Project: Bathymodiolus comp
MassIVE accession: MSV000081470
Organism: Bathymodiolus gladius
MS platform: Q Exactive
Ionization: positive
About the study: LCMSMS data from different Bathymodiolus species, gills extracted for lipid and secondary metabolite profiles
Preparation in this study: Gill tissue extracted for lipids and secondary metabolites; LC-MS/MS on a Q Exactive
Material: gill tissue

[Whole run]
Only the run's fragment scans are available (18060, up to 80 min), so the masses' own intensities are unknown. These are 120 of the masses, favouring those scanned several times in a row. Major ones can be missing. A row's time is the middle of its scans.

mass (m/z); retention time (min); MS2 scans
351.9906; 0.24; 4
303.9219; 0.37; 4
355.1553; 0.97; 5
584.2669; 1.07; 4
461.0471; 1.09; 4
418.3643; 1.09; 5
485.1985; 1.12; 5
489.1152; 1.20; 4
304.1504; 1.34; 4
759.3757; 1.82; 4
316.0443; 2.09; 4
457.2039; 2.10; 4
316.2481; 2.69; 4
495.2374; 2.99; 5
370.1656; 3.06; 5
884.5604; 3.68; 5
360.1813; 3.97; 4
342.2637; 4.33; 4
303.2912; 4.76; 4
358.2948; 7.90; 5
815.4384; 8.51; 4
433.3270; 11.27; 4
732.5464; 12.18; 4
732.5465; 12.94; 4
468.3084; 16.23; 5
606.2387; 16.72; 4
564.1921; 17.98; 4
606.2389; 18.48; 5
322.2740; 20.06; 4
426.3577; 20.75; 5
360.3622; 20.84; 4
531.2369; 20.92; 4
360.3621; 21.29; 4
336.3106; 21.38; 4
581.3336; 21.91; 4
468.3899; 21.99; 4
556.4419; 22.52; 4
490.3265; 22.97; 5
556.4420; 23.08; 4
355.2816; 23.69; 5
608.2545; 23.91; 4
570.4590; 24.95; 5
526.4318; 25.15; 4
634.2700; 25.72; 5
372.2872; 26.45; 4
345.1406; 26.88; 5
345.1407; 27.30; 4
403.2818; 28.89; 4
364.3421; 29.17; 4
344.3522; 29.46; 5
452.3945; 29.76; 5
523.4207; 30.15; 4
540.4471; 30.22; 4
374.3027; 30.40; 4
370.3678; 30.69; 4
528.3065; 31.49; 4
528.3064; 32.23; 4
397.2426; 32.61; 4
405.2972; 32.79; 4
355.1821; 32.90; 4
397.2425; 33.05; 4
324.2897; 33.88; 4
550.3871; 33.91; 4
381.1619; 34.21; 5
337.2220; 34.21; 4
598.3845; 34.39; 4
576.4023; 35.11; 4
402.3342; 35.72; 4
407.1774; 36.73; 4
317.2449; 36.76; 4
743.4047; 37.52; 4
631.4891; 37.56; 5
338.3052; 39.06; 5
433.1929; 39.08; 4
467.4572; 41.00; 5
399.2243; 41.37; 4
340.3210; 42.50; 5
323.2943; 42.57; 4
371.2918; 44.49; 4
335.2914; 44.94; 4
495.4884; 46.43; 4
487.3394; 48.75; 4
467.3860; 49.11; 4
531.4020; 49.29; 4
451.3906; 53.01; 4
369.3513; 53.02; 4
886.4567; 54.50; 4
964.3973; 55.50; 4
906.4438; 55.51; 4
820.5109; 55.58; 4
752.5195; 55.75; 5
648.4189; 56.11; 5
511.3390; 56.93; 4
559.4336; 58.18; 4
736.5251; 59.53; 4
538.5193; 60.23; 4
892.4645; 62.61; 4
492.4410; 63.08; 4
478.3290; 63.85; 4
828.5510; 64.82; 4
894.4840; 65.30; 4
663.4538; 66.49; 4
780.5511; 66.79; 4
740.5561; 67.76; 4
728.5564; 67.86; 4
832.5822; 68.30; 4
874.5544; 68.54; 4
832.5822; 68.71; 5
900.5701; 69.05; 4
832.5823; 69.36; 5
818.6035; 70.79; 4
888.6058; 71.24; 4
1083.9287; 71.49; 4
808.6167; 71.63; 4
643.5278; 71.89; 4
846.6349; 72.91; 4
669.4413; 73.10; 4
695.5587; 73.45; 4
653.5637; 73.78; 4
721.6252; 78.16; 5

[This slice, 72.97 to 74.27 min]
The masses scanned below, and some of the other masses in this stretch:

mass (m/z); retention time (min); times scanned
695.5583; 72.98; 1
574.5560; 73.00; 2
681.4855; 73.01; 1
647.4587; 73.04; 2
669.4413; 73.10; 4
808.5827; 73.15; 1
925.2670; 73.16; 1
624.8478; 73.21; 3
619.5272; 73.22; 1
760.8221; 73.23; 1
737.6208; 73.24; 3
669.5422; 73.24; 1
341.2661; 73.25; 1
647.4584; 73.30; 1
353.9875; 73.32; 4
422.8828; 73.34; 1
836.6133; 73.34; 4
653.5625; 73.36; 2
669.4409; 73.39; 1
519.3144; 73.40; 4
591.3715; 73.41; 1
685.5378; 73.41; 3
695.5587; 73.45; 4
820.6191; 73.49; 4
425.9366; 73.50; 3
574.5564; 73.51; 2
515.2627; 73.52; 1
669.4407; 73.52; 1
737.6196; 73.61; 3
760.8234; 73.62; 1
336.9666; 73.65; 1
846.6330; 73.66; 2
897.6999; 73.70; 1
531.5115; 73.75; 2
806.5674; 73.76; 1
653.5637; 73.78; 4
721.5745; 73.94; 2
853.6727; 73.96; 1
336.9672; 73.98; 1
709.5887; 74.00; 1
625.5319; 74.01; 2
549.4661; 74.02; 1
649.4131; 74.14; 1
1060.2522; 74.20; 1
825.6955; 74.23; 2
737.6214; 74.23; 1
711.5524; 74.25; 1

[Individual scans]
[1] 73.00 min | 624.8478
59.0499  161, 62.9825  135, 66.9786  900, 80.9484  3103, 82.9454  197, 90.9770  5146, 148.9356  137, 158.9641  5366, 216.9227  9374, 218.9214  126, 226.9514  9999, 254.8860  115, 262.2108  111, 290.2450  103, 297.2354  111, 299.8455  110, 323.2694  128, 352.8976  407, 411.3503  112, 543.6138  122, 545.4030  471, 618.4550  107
Reads as inorganic or metal-containing ion. (p = 0.80)

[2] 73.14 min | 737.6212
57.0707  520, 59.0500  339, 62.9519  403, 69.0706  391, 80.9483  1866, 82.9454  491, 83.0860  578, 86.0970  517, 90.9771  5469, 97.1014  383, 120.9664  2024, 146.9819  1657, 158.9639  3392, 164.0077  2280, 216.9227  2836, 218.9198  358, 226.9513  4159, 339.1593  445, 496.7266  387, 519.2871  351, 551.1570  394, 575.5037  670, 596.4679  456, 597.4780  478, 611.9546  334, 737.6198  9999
Fragments with one fitting formula: 97.1014 C7H13+, 86.0970 C5H12N+, 83.0860 C6H11+.

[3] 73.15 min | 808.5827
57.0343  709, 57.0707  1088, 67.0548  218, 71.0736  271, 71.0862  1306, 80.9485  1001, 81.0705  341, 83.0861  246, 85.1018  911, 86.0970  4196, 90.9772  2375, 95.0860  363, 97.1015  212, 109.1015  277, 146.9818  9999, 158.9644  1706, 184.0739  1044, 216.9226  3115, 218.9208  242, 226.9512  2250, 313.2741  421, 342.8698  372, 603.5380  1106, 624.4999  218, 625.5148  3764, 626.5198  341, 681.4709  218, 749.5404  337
Ion C44H84NNaO8P+, likely [M+Na]+ of C44H84NO8P; structure open. (p = 0.75). Class: Glycerophospholipids.
Annotated peaks:
57.0343: C3H5O+
57.0707: C4H9+
71.0862: C5H11+
85.1018: C6H13+
86.0970: C5H12N+
146.9818: C2H5NaO4P+
313.2741: C19H37O3+
603.5380: C39H71O4+

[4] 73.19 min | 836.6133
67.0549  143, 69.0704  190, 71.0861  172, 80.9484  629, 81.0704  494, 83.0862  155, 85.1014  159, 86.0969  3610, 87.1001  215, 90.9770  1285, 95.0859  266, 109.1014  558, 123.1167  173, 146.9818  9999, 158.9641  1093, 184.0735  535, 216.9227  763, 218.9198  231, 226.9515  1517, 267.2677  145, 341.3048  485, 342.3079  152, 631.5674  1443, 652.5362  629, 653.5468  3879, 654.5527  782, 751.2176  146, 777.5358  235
Ion C46H88NNaO8P+, likely [M+Na]+ of C46H88NO8P; structure open. (p = 0.88). Class: Glycerophospholipids.
Annotated peaks:
81.0704: C6H9+
86.0969: C5H12N+
109.1014: C8H13+
146.9818: C2H5NaO4P+

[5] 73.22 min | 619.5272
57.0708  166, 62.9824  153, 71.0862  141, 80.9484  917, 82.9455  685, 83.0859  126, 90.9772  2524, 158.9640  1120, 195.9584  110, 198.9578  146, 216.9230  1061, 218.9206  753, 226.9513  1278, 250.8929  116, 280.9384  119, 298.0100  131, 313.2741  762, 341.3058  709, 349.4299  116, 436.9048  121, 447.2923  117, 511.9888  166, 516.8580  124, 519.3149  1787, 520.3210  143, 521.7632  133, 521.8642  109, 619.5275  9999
Reads as inorganic or metal-containing ion. (p = 0.80)

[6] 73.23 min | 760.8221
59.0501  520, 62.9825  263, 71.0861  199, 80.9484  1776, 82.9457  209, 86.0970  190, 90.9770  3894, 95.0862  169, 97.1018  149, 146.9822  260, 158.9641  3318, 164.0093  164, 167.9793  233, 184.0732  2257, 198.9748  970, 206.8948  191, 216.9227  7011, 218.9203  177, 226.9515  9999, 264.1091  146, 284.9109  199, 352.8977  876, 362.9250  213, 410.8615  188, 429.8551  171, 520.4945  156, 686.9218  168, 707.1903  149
Probably not a sample metabolite as such: salt cluster ion, C10H10O20ClNa12+. (p = 0.74)

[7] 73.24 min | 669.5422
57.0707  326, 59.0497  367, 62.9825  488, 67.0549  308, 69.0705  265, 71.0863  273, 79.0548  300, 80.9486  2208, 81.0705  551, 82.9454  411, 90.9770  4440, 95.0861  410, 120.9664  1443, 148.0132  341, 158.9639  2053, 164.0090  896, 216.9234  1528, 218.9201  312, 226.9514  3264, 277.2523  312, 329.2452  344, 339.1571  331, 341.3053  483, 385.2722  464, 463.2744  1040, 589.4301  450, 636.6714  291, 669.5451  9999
Reads as inorganic or metal-containing ion. (p = 0.80)

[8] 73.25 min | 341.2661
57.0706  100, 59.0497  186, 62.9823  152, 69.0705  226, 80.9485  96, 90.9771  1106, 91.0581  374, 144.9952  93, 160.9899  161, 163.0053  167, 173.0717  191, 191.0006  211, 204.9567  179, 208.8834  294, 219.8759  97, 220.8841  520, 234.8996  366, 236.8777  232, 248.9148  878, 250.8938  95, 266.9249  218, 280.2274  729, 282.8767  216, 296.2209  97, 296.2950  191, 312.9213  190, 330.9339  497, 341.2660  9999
Fragments with one fitting formula: 69.0705 C5H9+, 59.0497 C3H7O+.

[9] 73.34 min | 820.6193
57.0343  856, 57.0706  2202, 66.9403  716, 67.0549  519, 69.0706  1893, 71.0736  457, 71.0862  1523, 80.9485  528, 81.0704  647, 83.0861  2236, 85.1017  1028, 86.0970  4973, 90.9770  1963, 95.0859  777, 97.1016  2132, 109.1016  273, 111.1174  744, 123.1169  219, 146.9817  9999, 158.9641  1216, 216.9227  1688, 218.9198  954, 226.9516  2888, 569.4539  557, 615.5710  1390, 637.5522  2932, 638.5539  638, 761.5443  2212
Tentatively the lipid PC O-38:3 (C46H88NO7P, [M+Na]+). (p = 0.55).
Annotated peaks:
57.0343: C3H5O+
57.0706: C4H9+
67.0549: C5H7+
69.0706: C5H9+
71.0862: C5H11+
81.0704: C6H9+
83.0861: C6H11+
85.1017: C6H13+
86.0970: C5H12N+
95.0859: C7H11+
97.1016: C7H13+
111.1174: C8H15+
146.9817: C2H5NaO4P+
615.5710: C39H76NaO3+

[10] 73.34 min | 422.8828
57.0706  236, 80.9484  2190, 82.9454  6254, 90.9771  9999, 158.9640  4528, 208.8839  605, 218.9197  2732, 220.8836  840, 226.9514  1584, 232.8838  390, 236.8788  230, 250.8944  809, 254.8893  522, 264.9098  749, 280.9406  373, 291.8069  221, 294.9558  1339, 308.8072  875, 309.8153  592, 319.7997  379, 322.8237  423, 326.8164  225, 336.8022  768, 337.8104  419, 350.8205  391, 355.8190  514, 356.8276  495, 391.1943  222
Reads as inorganic or metal-containing ion. (p = 0.80)

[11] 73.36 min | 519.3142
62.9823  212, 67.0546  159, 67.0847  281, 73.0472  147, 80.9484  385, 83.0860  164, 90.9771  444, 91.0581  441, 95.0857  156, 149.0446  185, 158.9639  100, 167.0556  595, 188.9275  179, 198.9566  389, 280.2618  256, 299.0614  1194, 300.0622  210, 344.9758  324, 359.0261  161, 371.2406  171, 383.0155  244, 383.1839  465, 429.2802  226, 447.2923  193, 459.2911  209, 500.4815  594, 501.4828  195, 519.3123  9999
Fragments with one fitting formula: 95.0857 C7H11+, 83.0860 C6H11+, 67.0546 C5H7+.

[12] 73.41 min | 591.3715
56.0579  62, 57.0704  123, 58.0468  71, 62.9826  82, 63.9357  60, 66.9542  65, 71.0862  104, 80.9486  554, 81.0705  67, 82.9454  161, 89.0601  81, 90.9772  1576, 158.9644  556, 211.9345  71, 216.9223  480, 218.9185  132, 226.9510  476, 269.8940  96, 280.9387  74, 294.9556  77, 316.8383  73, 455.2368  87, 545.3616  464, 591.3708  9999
Fragments with one fitting formula: 89.0601 C4H9O2+, 71.0862 C5H11+, 57.0704 C4H9+.

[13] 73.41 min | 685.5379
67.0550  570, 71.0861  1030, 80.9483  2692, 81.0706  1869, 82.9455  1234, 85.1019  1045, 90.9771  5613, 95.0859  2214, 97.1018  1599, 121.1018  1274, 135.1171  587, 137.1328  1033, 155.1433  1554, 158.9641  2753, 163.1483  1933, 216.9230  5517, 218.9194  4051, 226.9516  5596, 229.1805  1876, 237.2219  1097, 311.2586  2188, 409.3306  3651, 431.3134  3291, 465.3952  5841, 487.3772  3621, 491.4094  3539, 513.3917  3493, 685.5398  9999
Ion formula probably C41H74NaO6+.
Annotated peaks:
67.0550: C5H7+
71.0861: C5H11+
81.0706: C6H9+
85.1019: C6H13+
95.0859: C7H11+
97.1018: C7H13+
121.1018: C9H13+
135.1171: C10H15+
137.1328: C10H17+
155.1433: C10H19O+
163.1483: C12H19+
229.1805: C13H25O3+
237.2219: C16H29O+
311.2586: C19H35O3+
409.3306: C23H46NaO4+
431.3134: C25H44NaO4+
465.3952: C29H53O4+
487.3772: C29H52NaO4+ (C12H22O2 lost)
491.4094: C29H56NaO4+ (C12H18O2 lost)
513.3917: C31H54NaO4+ (C10H20O2 lost)
685.5398: precursor

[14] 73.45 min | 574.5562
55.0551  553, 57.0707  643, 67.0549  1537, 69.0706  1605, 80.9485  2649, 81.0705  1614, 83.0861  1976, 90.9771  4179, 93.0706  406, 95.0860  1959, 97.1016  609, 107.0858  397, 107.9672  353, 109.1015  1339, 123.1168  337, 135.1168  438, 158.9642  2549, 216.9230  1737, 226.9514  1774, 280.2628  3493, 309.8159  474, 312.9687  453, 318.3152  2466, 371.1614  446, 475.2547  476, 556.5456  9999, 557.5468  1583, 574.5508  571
Ion formula probably C38H72NO2+.

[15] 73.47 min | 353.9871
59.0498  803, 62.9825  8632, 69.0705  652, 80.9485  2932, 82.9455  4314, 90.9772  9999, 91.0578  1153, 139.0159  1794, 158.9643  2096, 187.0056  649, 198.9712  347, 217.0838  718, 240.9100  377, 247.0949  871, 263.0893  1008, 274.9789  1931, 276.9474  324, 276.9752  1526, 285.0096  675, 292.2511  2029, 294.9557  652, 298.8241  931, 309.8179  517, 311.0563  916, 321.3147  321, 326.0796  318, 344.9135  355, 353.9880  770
Reads as inorganic or metal-containing ion. (p = 0.80)

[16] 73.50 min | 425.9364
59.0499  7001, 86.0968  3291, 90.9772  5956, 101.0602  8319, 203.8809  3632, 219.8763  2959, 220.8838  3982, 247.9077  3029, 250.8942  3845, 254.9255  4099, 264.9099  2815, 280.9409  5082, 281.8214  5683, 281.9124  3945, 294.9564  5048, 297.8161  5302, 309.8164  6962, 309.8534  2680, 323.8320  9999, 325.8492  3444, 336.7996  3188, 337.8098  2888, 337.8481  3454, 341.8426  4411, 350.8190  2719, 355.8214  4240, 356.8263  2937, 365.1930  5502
Reads as inorganic or metal-containing ion. (p = 0.80)

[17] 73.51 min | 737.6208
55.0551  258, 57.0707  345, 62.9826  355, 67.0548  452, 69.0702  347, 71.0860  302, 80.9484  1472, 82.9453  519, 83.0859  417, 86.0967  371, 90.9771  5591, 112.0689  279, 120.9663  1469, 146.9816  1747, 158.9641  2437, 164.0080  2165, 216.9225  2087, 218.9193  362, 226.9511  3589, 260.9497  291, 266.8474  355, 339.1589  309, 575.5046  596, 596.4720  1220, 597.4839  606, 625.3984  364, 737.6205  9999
Fragments with one fitting formula: 86.0967 C5H12N+, 83.0859 C6H11+, 71.0860 C5H11+, 69.0702 C5H9+, 67.0548 C5H7+.

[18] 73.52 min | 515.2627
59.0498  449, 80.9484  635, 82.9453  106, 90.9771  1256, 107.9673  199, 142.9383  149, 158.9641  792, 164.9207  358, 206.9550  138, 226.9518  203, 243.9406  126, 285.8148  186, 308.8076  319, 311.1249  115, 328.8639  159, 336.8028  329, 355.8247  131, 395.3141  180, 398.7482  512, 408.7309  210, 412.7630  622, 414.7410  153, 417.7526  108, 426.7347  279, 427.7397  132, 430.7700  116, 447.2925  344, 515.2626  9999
Fragments with one fitting formula: 59.0498 C3H7O+.

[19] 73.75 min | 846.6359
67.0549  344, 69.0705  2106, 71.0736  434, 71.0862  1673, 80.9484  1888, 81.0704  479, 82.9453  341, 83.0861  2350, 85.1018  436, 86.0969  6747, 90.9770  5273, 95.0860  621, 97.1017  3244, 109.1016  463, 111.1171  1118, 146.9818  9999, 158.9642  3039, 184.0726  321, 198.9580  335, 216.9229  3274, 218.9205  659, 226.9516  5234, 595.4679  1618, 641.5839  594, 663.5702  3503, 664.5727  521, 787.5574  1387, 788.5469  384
Ion formula probably C48H90NNaO7P+. The call may need more than this one scan. (p = 0.72).
Annotated peaks:
69.0705: C5H9+
71.0862: C5H11+
81.0704: C6H9+
83.0861: C6H11+
85.1018: C6H13+
86.0969: C5H12N+
95.0860: C7H11+
97.1017: C7H13+
109.1016: C8H13+
111.1171: C8H15+
146.9818: C2H5NaO4P+

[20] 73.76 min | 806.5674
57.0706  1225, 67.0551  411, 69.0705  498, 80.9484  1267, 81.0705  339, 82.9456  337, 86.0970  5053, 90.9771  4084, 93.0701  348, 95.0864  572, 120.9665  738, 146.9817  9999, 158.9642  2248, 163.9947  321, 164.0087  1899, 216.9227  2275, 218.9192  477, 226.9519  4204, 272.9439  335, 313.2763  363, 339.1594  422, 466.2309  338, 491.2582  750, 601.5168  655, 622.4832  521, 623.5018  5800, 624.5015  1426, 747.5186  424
Likely the lipid PC 36:3 (C44H82NO8P, [M+Na]+). (p = 0.75).
Annotated peaks:
57.0706: C4H9+
67.0551: C5H7+
69.0705: C5H9+
86.0970: C5H12N+
95.0864: C7H11+
146.9817: C2H5NaO4P+
164.0087: C2H8NNaO4P+
339.1594: C21H23O4+
601.5168: C37H70NaO4+

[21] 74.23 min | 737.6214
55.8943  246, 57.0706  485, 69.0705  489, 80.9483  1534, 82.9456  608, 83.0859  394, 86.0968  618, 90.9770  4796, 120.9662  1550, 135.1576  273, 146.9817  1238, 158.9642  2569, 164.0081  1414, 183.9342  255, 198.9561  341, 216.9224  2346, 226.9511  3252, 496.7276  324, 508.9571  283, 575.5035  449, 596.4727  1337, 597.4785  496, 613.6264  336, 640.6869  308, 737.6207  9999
Fragments with one fitting formula: 86.0968 C5H12N+, 83.0859 C6H11+, 69.0705 C5H9+.

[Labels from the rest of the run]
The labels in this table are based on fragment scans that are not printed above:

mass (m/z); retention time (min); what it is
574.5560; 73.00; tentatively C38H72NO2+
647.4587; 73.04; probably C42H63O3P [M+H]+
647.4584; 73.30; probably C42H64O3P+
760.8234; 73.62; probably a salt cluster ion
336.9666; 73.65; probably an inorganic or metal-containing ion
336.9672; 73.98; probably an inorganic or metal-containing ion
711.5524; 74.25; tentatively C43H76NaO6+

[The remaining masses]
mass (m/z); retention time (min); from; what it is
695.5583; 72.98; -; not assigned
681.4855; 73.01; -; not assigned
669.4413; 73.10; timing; probably [M+Na]+ of the molecule that gives 647.4587 (C42H63O3P)
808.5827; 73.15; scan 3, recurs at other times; probably C44H84NO8P [M+Na]+ (perhaps background, or a peak's tail)
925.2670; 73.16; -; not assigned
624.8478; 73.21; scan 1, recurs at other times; probably an inorganic or metal-containing ion (perhaps background, or a peak's tail)
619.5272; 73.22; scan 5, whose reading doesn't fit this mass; not assigned
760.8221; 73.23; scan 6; probably a salt cluster ion
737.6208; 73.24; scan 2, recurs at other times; not assigned (perhaps background, or a peak's tail)
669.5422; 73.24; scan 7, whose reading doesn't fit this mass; not assigned
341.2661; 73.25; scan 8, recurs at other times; not assigned (perhaps background, or a peak's tail)
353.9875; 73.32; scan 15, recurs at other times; probably an inorganic or metal-containing ion (perhaps background, or a peak's tail)
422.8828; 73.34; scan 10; probably an inorganic or metal-containing ion
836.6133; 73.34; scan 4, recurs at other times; probably C46H88NO8P [M+Na]+ (perhaps background, or a peak's tail)
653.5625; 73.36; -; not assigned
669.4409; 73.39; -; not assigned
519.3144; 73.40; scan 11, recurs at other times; not assigned (perhaps background, or a peak's tail)
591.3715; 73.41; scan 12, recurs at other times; not assigned (perhaps background, or a peak's tail)
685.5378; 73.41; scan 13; tentatively C41H74NaO6+
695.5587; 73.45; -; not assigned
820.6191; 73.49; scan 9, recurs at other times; tentatively PC O-38:3, C46H88NO7P [M+Na]+ (perhaps background, or a peak's tail)
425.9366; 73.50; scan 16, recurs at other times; probably an inorganic or metal-containing ion (perhaps background, or a peak's tail)
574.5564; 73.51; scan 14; tentatively C38H72NO2+
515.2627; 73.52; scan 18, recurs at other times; not assigned (perhaps background, or a peak's tail)
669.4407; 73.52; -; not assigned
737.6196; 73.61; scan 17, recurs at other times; not assigned (perhaps background, or a peak's tail)
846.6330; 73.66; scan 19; tentatively C48H90NNaO7P+
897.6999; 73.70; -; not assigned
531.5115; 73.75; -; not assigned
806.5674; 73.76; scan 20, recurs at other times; likely PC 36:3, C44H82NO8P [M+Na]+ (perhaps background, or a peak's tail)
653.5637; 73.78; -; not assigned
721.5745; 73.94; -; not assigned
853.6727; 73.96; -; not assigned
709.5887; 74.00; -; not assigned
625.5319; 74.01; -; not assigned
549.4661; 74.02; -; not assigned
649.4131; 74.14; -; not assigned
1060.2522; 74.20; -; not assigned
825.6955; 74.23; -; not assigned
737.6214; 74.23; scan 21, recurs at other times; not assigned (perhaps background, or a peak's tail)

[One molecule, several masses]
- At 73.04 min, 2 masses probably come from one molecule, C42H63O3P: 647.4587 [M+H]+ and 669.4413 [M+Na]+.